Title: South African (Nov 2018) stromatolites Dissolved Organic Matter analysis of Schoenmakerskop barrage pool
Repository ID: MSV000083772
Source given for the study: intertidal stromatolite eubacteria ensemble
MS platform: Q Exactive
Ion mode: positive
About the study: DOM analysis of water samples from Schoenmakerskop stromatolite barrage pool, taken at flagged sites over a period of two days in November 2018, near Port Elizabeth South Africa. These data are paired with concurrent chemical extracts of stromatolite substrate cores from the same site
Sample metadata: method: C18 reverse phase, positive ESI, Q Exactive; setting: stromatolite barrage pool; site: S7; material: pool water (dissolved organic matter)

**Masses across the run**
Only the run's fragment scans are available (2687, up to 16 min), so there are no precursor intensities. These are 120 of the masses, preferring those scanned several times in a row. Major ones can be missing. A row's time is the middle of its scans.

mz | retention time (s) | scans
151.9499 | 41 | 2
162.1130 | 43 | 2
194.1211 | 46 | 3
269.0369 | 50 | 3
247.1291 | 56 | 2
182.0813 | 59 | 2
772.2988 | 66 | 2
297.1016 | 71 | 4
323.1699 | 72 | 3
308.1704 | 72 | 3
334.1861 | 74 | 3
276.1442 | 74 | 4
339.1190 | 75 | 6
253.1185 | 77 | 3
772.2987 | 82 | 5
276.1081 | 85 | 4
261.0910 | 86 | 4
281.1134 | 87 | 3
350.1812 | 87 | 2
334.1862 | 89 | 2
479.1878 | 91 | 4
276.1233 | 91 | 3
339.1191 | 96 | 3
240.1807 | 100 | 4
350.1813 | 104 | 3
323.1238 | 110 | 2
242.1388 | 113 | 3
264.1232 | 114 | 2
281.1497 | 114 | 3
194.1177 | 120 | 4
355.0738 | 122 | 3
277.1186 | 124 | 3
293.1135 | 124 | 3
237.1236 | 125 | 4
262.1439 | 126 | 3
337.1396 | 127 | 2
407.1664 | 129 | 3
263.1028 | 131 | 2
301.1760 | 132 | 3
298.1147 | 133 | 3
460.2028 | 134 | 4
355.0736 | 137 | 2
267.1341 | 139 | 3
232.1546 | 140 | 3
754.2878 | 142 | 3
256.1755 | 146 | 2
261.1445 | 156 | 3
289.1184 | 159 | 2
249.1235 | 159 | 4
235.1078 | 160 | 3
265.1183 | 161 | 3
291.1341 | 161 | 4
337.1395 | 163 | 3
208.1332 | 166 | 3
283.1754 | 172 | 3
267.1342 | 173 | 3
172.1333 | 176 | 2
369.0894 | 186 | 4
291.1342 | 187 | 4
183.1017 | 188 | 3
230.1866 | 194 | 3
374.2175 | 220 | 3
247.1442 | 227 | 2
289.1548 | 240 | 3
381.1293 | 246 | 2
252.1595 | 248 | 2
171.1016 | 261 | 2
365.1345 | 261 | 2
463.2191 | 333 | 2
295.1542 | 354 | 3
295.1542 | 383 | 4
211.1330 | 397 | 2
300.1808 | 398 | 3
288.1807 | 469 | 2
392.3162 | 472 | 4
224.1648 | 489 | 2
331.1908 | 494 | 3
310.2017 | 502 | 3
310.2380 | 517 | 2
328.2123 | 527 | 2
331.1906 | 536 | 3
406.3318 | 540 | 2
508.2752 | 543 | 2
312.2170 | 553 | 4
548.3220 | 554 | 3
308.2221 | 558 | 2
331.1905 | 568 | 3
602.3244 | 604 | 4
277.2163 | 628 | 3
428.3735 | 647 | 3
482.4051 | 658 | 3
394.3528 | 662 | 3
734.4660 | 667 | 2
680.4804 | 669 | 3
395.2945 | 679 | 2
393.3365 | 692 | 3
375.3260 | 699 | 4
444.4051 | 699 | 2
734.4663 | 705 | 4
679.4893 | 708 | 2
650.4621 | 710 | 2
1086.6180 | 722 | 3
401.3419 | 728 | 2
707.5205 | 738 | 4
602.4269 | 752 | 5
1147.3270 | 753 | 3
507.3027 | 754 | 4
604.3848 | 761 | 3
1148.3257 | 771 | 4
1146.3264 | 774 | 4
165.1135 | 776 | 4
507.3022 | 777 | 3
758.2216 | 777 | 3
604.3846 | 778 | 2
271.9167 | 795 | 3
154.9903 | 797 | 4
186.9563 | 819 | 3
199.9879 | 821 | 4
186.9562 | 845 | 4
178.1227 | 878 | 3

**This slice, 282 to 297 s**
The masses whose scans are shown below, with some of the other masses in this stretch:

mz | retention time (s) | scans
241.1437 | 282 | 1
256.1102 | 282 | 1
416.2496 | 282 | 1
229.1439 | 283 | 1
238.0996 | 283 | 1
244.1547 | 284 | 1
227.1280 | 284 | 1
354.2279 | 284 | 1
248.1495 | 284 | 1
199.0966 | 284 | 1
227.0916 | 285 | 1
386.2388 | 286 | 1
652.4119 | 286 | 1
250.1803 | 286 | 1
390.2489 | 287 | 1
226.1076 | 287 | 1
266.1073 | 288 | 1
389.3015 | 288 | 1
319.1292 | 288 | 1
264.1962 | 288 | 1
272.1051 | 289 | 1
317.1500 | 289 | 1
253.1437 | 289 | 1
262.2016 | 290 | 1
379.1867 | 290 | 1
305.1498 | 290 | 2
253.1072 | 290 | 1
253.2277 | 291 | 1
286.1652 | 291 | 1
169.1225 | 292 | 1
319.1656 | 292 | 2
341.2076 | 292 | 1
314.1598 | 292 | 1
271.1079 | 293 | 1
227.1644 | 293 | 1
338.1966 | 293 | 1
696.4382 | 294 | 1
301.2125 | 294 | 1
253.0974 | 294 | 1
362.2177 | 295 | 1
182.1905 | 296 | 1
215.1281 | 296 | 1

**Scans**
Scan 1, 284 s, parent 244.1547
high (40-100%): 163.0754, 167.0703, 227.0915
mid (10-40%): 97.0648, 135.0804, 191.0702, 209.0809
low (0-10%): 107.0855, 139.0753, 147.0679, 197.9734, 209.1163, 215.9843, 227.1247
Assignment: C12H22NO4+; most likely C12H18O4 as [M+NH4]+. No structure assigned.
Fragment ions:
  97.0648: C6H9O+ loss of C6H13NO3
  107.0855: C8H11+ loss of C4H11NO4
  139.0753: C8H11O2+ loss of C4H11NO2
  163.0754: C10H11O2+
  167.0703: C9H11O3+
  209.1163: C12H17O3+ loss of H2O + NH3

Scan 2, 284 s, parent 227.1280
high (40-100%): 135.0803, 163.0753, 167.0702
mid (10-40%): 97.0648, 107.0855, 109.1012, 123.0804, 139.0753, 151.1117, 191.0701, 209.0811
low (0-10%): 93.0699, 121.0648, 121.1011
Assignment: Comes out with scan 1, and together they fit one molecule, C12H18O4, as [M+NH4]+ there and [M+H]+ here. That would make the ion C12H19O4+.
Fragment ions:
  93.0699: C7H9+ loss of C5H10O4
  97.0648: C6H9O+ loss of C6H10O3
  107.0855: C8H11+ loss of C4H8O4
  109.1012: C8H13+ loss of C4H6O4
  121.0648: C8H9O+ loss of C4H10O3
  139.0753: C8H11O2+ loss of C4H8O2
  151.1117: C10H15O+ loss of C2H4O3
  163.0753: C10H11O2+
  167.0702: C9H11O3+ loss of C3H8O

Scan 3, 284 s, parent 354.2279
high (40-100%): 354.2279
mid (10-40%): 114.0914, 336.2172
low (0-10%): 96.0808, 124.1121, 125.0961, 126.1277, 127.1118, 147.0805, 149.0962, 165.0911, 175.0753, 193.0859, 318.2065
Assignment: C19H32NO5+; most likely C19H31NO5 as [M+H]+. No structure assigned.
Fragment ions:
  96.0808: C6H10N+
  114.0914: C6H12NO+
  124.1121: C8H14N+
  125.0961: C8H13O+
  126.1277: C8H16N+
  127.1118: C8H15O+
  147.0805: C10H11O+
  149.0962: C10H13O+
  165.0911: C10H13O2+ loss of C9H19NO3
  175.0753: C11H11O2+
  193.0859: C11H13O3+ loss of C8H19NO2
  318.2065: C19H28NO3+ loss of 2 H2O
  336.2172: C19H30NO4+ loss of H2O
  354.2279: precursor

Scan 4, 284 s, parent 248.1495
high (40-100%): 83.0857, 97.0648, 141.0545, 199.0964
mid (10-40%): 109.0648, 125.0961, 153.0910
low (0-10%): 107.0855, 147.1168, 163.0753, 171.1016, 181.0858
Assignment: C11H22NO5+; most likely C11H18O5 as [M+NH4]+. No structure assigned.
Fragment ions:
  83.0857: C6H11+ loss of C5H11NO5
  97.0648: C6H9O+ loss of C5H13NO4
  107.0855: C8H11+
  109.0648: C7H9O+
  125.0961: C8H13O+ loss of C3H9NO4
  153.0910: C9H13O2+
  163.0753: C10H11O2+
  171.1016: C9H15O3+ loss of C2H7NO2
  181.0858: C10H13O3+
  199.0964: C10H15O4+

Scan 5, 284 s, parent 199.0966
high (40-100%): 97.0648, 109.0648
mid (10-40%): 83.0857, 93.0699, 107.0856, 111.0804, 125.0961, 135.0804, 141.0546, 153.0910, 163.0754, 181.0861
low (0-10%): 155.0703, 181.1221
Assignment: Composition C10H15O4+; not identified further.
Fragment ions:
  83.0857: C6H11+ loss of C4H4O4
  93.0699: C7H9+ loss of C3H6O4
  97.0648: C6H9O+ loss of C4H6O3
  107.0856: C8H11+ loss of C2H4O4
  109.0648: C7H9O+ loss of C3H6O3
  111.0804: C7H11O+ loss of C3H4O3
  125.0961: C8H13O+ loss of C2H2O3
  141.0546: C7H9O3+ loss of C3H6O
  153.0910: C9H13O2+ loss of CH2O2
  155.0703: C8H11O3+ loss of C2H4O
  163.0754: C10H11O2+ loss of 2 H2O
  181.0861: C10H13O3+ loss of H2O

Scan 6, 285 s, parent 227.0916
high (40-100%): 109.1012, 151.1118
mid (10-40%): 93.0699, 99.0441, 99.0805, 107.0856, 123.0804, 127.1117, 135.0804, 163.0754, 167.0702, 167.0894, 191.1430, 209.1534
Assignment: C11H15O5+; most likely C11H14O5 as [M+H]+. No structure assigned.
Fragment ions:
  93.0699: C7H9+ loss of C4H6O5
  99.0441: C5H7O2+ loss of C6H8O3
  99.0805: C6H11O+ loss of C5H4O4
  107.0856: C8H11+ loss of C3H4O5
  109.1012: C8H13+ loss of C3H2O5
  127.1117: C8H15O+ loss of C3O4
  163.0754: C10H11O2+ loss of CH2O2 + H2O
  167.0702: C9H11O3+ loss of C2H4O2

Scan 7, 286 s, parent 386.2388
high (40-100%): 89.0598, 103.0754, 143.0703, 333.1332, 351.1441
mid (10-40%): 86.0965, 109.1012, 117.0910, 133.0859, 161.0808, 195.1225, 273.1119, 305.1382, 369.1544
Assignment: Ion formula probably C16H36NO9+.
Fragment ions:
  89.0598: C4H9O2+
  103.0754: C5H11O2+
  109.1012: C8H13+
  117.0910: C6H13O2+
  143.0703: C7H11O3+
  161.0808: C7H13O4+
  195.1225: C8H19O5+ loss of C8H17NO4

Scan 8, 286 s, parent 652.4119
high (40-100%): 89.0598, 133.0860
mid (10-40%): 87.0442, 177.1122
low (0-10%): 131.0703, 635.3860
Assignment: Level 3: C28H58O15 | [M+NH4]+ | HO-PEG14-OH or isomer | OCCOCCOCCOCCOCCOCCOCCOCCOCCOCCOCCOCCOCCOCCO.
Fragment ions:
  87.0442: C4H7O2+
  89.0598: C4H9O2+
  131.0703: C6H11O3+
  177.1122: C8H17O4+
  635.3860: C28H59O15+ loss of NH3

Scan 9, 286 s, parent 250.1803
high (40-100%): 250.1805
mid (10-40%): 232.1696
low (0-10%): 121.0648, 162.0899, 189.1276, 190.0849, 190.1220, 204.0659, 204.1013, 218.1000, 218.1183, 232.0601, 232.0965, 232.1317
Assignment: C15H24NO2+; most likely C15H23NO2 as [M+H]+. No structure assigned.
Fragment ions:
  121.0648: C8H9O+ loss of C7H15NO
  189.1276: C13H17O+ loss of C2H7NO
  190.1220: C12H16NO+ loss of C3H8O
  232.1696: C15H22NO+ loss of H2O
  250.1805: precursor
Structure candidates for C15H23NO2 [M+H]+, most likely first:
  N-Desmethyltramadol, CNCC1CCCCC1(O)c1cccc(OC)c1: 19%
  N,O-Didesvenlafaxine, CNCC(c1ccc(O)cc1)C1(O)CCCCC1: 3%
  not listed: 78%

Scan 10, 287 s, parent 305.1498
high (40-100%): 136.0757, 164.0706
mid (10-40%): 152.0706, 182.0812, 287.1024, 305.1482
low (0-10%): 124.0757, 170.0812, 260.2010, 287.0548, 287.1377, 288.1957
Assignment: Composition C16H21N2O4+; not identified further.
Fragment ions:
  124.0757: C7H10NO+ loss of C9H11NO3
  136.0757: C8H10NO+ loss of C8H11NO3
  152.0706: C8H10NO2+ loss of C8H11NO2
  164.0706: C9H10NO2+ loss of C7H11NO2
  170.0812: C8H12NO3+ loss of C8H9NO
  182.0812: C9H12NO3+ loss of C7H9NO
  305.1482: precursor

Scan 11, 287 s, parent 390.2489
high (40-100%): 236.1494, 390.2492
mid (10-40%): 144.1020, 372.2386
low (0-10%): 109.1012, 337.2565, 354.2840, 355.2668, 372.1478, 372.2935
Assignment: Ion formula probably C19H36NO7+.
Fragment ions:
  109.1012: C8H13+
  144.1020: C7H14NO2+
  236.1494: C10H22NO5+ loss of C9H14O2
  372.2386: C19H34NO6+ loss of H2O
  390.2492: precursor

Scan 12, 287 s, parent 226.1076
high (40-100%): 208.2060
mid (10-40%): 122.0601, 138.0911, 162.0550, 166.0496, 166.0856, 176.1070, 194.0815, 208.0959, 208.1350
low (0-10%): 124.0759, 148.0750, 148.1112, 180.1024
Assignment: C11H16NO4+; most likely C11H15NO4 as [M+H]+. No structure assigned.

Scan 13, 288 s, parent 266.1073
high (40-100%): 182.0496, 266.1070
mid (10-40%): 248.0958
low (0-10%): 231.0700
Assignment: [M+H]+ of C11H15N5OS, probably CSc1nc(NCC=C(C)CO)c2[nH]cnc2n1. Class: Imidazopyrimidines.
Fragment ions:
  182.0496: C6H8N5S+ loss of C5H8O
  231.0700: C11H11N4S+ loss of H2O + NH3
  248.0958: C11H14N5S+ loss of H2O
  266.1070: precursor
Structure candidates for C11H15N5OS [M+H]+, most likely first:
  CSc1nc(NCC=C(C)CO)c2[nH]cnc2n1: 80%
  not listed: 20%

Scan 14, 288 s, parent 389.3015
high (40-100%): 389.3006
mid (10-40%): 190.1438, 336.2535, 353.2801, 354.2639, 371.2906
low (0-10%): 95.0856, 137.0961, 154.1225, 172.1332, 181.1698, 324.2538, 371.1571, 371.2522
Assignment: C20H41N2O5+; most likely C20H40N2O5 as [M+H]+. No structure assigned.
Fragment ions:
  95.0856: C7H11+
  137.0961: C9H13O+
  154.1225: C9H16NO+
  172.1332: C9H18NO2+
  181.1698: C11H21N2+
  190.1438: C9H20NO3+ loss of C11H21NO2
  324.2538: C19H34NO3+
  336.2535: C20H34NO3+ loss of 2 H2O + NH3
  353.2801: C20H37N2O3+ loss of 2 H2O
  354.2639: C20H36NO4+ loss of H2O + NH3
  371.2906: C20H39N2O4+ loss of H2O
  389.3006: precursor

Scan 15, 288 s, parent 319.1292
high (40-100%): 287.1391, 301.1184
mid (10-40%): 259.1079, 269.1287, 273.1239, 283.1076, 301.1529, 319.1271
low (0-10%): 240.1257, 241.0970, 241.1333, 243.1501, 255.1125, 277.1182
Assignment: Ion formula probably C16H19N2O5+.

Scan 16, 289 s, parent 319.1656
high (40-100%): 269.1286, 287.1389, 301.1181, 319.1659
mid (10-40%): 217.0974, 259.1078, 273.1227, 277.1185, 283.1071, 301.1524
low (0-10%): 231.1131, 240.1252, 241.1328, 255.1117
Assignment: Ion formula probably C17H23N2O4+. This scan alone may not settle the call.
Fragment ions:
  217.0974: C12H13N2O2+ loss of C5H10O2
  231.1131: C13H15N2O2+ loss of C4H8O2
  241.1328: C15H17N2O+ loss of C2H6O3
  259.1078: C14H15N2O3+ loss of C3H8O
  269.1286: C16H17N2O2+
  273.1227: C15H17N2O3+ loss of C2H6O
  277.1185: C14H17N2O4+ loss of C3H6
  287.1389: C16H19N2O3+ loss of CH4O
  319.1659: precursor

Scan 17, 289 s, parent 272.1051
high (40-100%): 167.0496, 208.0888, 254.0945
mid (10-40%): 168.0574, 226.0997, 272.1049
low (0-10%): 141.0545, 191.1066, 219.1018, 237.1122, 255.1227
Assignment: C13H19ClNO3+; most likely C13H18ClNO3 as [M+H]+. No structure assigned. Class: Carboxylic acids and derivatives.
Fragment ions:
  141.0545: C7H9O3+ loss of C6H10ClN
  167.0496: C9H10ClN+•
  168.0574: C9H11ClN+ loss of C4H8O3
  191.1066: C12H15O2+ loss of CH4ClNO
  208.0888: C12H15ClN+ loss of CH2O2 + H2O
  226.0997: C12H17ClNO+ loss of CH2O2
  254.0945: C13H17ClNO2+ loss of H2O
  272.1049: precursor
Structure candidates for C13H18ClNO3 [M+H]+, most likely first:
  CCC(NC(C)C(O)c1ccc(Cl)cc1)C(=O)O: 47%
  CCC(NCC(O)c1ccc(Cl)c(C)c1)C(=O)O: 3%
  not listed: 50%

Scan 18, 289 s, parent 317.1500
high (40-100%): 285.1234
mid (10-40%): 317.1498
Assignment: C17H21N2O4+; most likely C17H20N2O4 as [M+H]+. No structure assigned.
Fragment ions:
  285.1234: C16H17N2O3+ loss of CH4O
  317.1498: precursor

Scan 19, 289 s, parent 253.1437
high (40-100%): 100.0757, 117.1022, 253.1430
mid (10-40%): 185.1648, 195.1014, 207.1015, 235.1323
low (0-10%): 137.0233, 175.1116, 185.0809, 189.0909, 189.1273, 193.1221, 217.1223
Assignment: C14H21O4+; most likely C14H20O4 as [M+H]+. No structure assigned.

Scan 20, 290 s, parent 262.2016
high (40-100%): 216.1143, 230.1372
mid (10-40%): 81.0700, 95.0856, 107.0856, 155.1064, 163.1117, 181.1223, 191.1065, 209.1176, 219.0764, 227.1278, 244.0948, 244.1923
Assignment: Composition C13H28NO4+; not identified further. This scan alone may not settle the call.

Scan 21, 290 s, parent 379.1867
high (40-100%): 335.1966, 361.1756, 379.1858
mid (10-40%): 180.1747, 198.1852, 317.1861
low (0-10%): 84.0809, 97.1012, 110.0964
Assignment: Ion formula probably C19H27N2O6+.
Fragment ions:
  84.0809: C5H10N+
  97.1012: C7H13+
  110.0964: C7H12N+
  180.1747: C12H22N+ loss of C7H5NO6
  317.1861: C18H25N2O3+ loss of CH2O3
  335.1966: C18H27N2O4+ loss of CO2
  361.1756: C19H25N2O5+ loss of H2O
  379.1858: precursor

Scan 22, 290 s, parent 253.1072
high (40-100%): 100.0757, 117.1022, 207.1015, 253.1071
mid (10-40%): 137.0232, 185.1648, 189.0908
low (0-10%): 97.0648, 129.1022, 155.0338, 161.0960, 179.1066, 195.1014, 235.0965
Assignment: C13H17O5+; most likely C13H16O5 as [M+H]+. No structure assigned.

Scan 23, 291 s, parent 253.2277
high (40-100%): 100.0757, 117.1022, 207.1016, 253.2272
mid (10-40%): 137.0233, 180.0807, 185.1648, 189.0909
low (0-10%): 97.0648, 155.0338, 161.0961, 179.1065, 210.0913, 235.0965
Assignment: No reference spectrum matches. No confident formula. Losses from the precursor: C5H8 to 185.1648. Low-mass fragments fit 117.1022 C5H13N2O+, 100.0757 C5H10NO+, 97.0648 C6H9O+.

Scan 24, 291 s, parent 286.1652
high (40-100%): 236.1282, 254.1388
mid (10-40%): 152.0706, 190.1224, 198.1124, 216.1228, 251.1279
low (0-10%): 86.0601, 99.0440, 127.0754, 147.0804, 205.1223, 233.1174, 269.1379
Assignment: Composition C14H24NO5+; not identified further.
Fragment ions:
  86.0601: C4H8NO+
  99.0440: C5H7O2+ loss of C9H17NO3
  127.0754: C7H11O2+ loss of C7H13NO3
  147.0804: C10H11O+
  152.0706: C8H10NO2+ loss of C6H14O3
  190.1224: C12H16NO+
  198.1124: C10H16NO3+ loss of C4H8O2
  205.1223: C13H17O2+
  216.1228: C10H18NO4+ loss of C4H6O
  233.1174: C14H17O3+ loss of 2 H2O + NH3
  236.1282: C13H18NO3+
  251.1279: C14H19O4+ loss of H2O + NH3
  254.1388: C13H20NO4+ loss of CH4O
  269.1379: C14H21O5+ loss of NH3

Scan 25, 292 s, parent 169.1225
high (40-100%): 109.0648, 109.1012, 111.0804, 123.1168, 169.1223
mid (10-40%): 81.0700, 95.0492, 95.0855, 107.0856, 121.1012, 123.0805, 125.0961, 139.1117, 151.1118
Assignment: Composition C10H17O2+; not identified further.
Fragment ions:
  81.0700: C6H9+ loss of C4H8O2
  95.0492: C6H7O+ loss of C4H10O
  95.0855: C7H11+ loss of C3H6O2
  107.0856: C8H11+ loss of C2H6O2
  109.0648: C7H9O+ loss of C3H8O
  109.1012: C8H13+ loss of C2H4O2
  111.0804: C7H11O+ loss of C3H6O
  123.1168: C9H15+ loss of CH2O2
  125.0961: C8H13O+ loss of C2H4O
  139.1117: C9H15O+ loss of CH2O
  151.1118: C10H15O+ loss of H2O
  169.1223: precursor

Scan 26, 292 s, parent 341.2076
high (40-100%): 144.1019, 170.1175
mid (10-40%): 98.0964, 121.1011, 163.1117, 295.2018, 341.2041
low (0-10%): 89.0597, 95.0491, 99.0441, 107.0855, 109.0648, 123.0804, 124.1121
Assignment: [M+H]+ of C17H28N2O5: Perindoprilat, CCCC(NC(C)C(=O)N1C(C(=O)O)CC2CCCCC21)C(=O)O, or an isomer much like it. Class: Carboxylic acids and derivatives.
Fragment ions:
  95.0491: C6H7O+
  98.0964: C6H12N+
  99.0441: C5H7O2+
  107.0855: C8H11+
  109.0648: C7H9O+
  124.1121: C8H14N+
  144.1019: C7H14NO2+ loss of C10H15NO3
  163.1117: C11H15O+ loss of C6H14N2O4
  170.1175: C9H16NO2+ loss of C8H13NO3
  295.2018: C16H27N2O3+ loss of CH2O2
  341.2041: precursor

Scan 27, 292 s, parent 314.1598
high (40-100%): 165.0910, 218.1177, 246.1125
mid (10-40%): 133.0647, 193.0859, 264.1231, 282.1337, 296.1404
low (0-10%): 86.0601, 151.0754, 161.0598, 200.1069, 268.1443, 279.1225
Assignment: Composition C15H24NO6+; not identified further.
Fragment ions:
  86.0601: C4H8NO+
  133.0647: C9H9O+ loss of C6H15NO5
  151.0754: C9H11O2+ loss of C6H13NO4
  161.0598: C10H9O2+
  165.0910: C10H13O2+ loss of C5H11NO4
  193.0859: C11H13O3+ loss of C4H11NO3
  200.1069: C13H14NO+
  218.1177: C13H16NO2+
  246.1125: C14H16NO3+
  264.1231: C14H18NO4+
  279.1225: C15H19O5+ loss of H2O + NH3
  282.1337: C14H20NO5+ loss of CH4O

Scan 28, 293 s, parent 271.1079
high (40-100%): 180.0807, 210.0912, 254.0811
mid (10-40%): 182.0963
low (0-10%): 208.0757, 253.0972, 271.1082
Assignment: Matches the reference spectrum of 10,11-Dihydro-10,11-dihydroxycarbamazepine. Formula C15H14N2O3, ion [M+H]+, structure NC(=O)N1c2ccccc2C(O)C(O)c2ccccc21. Compound class: Benzazepines.
Fragment ions:
  180.0807: C13H10N+ loss of C2H5NO3
  182.0963: C13H12N+ loss of C2H3NO3
  208.0757: C14H10NO+ loss of CH5NO2
  210.0912: C14H12NO+ loss of CH3NO2
  253.0972: C15H13N2O2+ loss of H2O
  254.0811: C15H12NO3+ loss of NH3
  271.1082: precursor

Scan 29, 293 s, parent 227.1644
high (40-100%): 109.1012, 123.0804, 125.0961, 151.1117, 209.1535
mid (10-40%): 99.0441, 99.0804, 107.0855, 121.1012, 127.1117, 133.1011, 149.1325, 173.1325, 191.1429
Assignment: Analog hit: 7-methylidene-10-oxo-4-propan-2-ylundec-5-enoic acid | C=C(C=CC(CCC(=O)O)C(C)C)CCC(C)=O | [M+H]+ | delta -26.0157 | -C2H2. That gives C13H22O3 ([M+H]+). Treat the relationship as a lead only.
Fragment ions:
  99.0441: C5H7O2+ loss of C8H16O
  107.0855: C8H11+ loss of C5H12O3
  109.1012: C8H13+ loss of C5H10O3
  127.1117: C8H15O+ loss of C5H8O2
  149.1325: C11H17+ loss of C2H6O3
  151.1117: C10H15O+ loss of C3H8O2
  173.1325: C13H17+ loss of 3 H2O
  191.1429: C13H19O+ loss of 2 H2O
  209.1535: C13H21O2+ loss of H2O

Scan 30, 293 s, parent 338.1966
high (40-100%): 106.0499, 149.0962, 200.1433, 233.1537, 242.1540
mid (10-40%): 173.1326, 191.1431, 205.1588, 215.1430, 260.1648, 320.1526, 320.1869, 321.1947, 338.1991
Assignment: Composition C18H28NO5+; not identified further.
Fragment ions:
  106.0499: C3H8NO3+
  149.0962: C10H13O+ loss of C8H15NO4
  173.1326: C13H17+ loss of C5H11NO5
  191.1431: C13H19O+ loss of C5H9NO4
  200.1433: C14H18N+ loss of C4H10O5
  205.1588: C14H21O+ loss of C4H7NO4
  215.1430: C15H19O+ loss of C3H9NO4
  233.1537: C15H21O2+ loss of C3H7NO3
  242.1540: C16H20NO+
  260.1648: C16H22NO2+ loss of C2H6O3
  338.1991: precursor

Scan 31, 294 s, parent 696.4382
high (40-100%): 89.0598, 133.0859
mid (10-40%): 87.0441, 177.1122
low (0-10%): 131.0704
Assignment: [M+NH4]+ of C30H62O16, probably HO-PEG15-OH, OCCOCCOCCOCCOCCOCCOCCOCCOCCOCCOCCOCCOCCOCCOCCO. Class: Organooxygen compounds.
Fragment ions:
  87.0441: C4H7O2+
  89.0598: C4H9O2+
  131.0704: C6H11O3+
  177.1122: C8H17O4+
Structure candidates for C30H62O16 [M+NH4]+, most likely first:
  HO-PEG15-OH, OCCOCCOCCOCCOCCOCCOCCOCCOCCOCCOCCOCCOCCOCCOCCO: 89%
  not listed: 11%

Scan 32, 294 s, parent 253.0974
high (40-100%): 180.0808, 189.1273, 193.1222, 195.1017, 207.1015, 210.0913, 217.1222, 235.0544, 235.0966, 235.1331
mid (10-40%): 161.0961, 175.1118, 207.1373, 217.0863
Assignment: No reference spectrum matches. No confident formula. Losses from the precursor: HNCO to 210.0913.

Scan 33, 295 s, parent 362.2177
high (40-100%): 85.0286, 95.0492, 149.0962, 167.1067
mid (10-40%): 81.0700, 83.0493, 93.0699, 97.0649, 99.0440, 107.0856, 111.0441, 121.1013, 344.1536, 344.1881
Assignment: Ion formula probably C17H32NO7+.
Fragment ions:
  81.0700: C6H9+
  83.0493: C5H7O+
  85.0286: C4H5O2+
  93.0699: C7H9+
  95.0492: C6H7O+
  97.0649: C6H9O+
  99.0440: C5H7O2+
  107.0856: C8H11+
  111.0441: C6H7O2+
  149.0962: C10H13O+
  167.1067: C10H15O2+ loss of C7H17NO5

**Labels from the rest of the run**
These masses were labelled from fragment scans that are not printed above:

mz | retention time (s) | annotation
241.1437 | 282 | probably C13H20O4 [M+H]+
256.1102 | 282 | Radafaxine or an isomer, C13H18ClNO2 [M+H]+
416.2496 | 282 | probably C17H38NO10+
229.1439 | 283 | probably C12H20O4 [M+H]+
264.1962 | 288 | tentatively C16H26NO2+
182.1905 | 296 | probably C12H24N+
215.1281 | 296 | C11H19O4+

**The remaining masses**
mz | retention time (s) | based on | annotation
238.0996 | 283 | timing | probably [M+H-H2O]+ of the molecule that gives 256.1102 (Radafaxine or an isomer)
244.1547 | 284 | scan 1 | probably C12H18O4 [M+NH4]+
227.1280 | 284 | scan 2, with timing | probably [M+H]+ of the molecule that gives 244.1547 (C12H18O4)
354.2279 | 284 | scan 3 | probably C19H31NO5 [M+H]+
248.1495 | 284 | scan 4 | probably C11H18O5 [M+NH4]+
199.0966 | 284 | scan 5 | C10H15O4+
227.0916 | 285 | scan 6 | probably C11H14O5 [M+H]+
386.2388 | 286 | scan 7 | tentatively C16H36NO9+
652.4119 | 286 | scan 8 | tentatively HO-PEG14-OH or an isomer, C28H58O15 [M+NH4]+, usually a lab contaminant
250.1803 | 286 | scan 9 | probably C15H23NO2 [M+H]+
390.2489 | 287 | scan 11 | tentatively C19H36NO7+
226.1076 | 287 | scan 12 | probably C11H15NO4 [M+H]+
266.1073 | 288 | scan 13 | likely CSc1nc(NCC=C(C)CO)c2[nH]cnc2n1, C11H15N5OS [M+H]+
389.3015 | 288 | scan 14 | probably C20H40N2O5 [M+H]+
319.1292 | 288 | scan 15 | tentatively C16H19N2O5+
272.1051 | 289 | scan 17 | probably C13H18ClNO3 [M+H]+
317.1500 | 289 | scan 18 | probably C17H20N2O4 [M+H]+
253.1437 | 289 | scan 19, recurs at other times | probably C14H20O4 [M+H]+ (perhaps background, or a peak's tail)
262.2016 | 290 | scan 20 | probably C13H28NO4+
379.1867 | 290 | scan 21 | tentatively C19H27N2O6+
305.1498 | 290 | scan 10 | C16H21N2O4+
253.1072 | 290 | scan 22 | probably C13H16O5 [M+H]+
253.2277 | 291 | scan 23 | unknown
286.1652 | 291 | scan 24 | C14H24NO5+
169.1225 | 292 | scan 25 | C10H17O2+
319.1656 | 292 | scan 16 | tentatively C17H23N2O4+
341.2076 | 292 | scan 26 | Perindoprilat or an isomer, C17H28N2O5 [M+H]+
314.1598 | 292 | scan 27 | C15H24NO6+
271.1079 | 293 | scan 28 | putatively 10,11-Dihydro-10,11-dihydroxycarbamazepine, C15H14N2O3 [M+H]+
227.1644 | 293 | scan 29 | probably C13H22O3 [M+H]+
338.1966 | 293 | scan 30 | C18H28NO5+
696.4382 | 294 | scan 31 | likely HO-PEG15-OH, C30H62O16 [M+NH4]+, usually a lab contaminant
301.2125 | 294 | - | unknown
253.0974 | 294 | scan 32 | unknown
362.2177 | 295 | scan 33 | tentatively C17H32NO7+

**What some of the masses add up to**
- At 282 s, 2 masses probably come from one molecule, Radafaxine or an isomer (C13H18ClNO2): 256.1102 [M+H]+ and 238.0996 [M+H-H2O]+.
- At 284 s, 2 masses probably come from one molecule, C12H18O4: 244.1547 [M+NH4]+ and 227.1280 [M+H]+.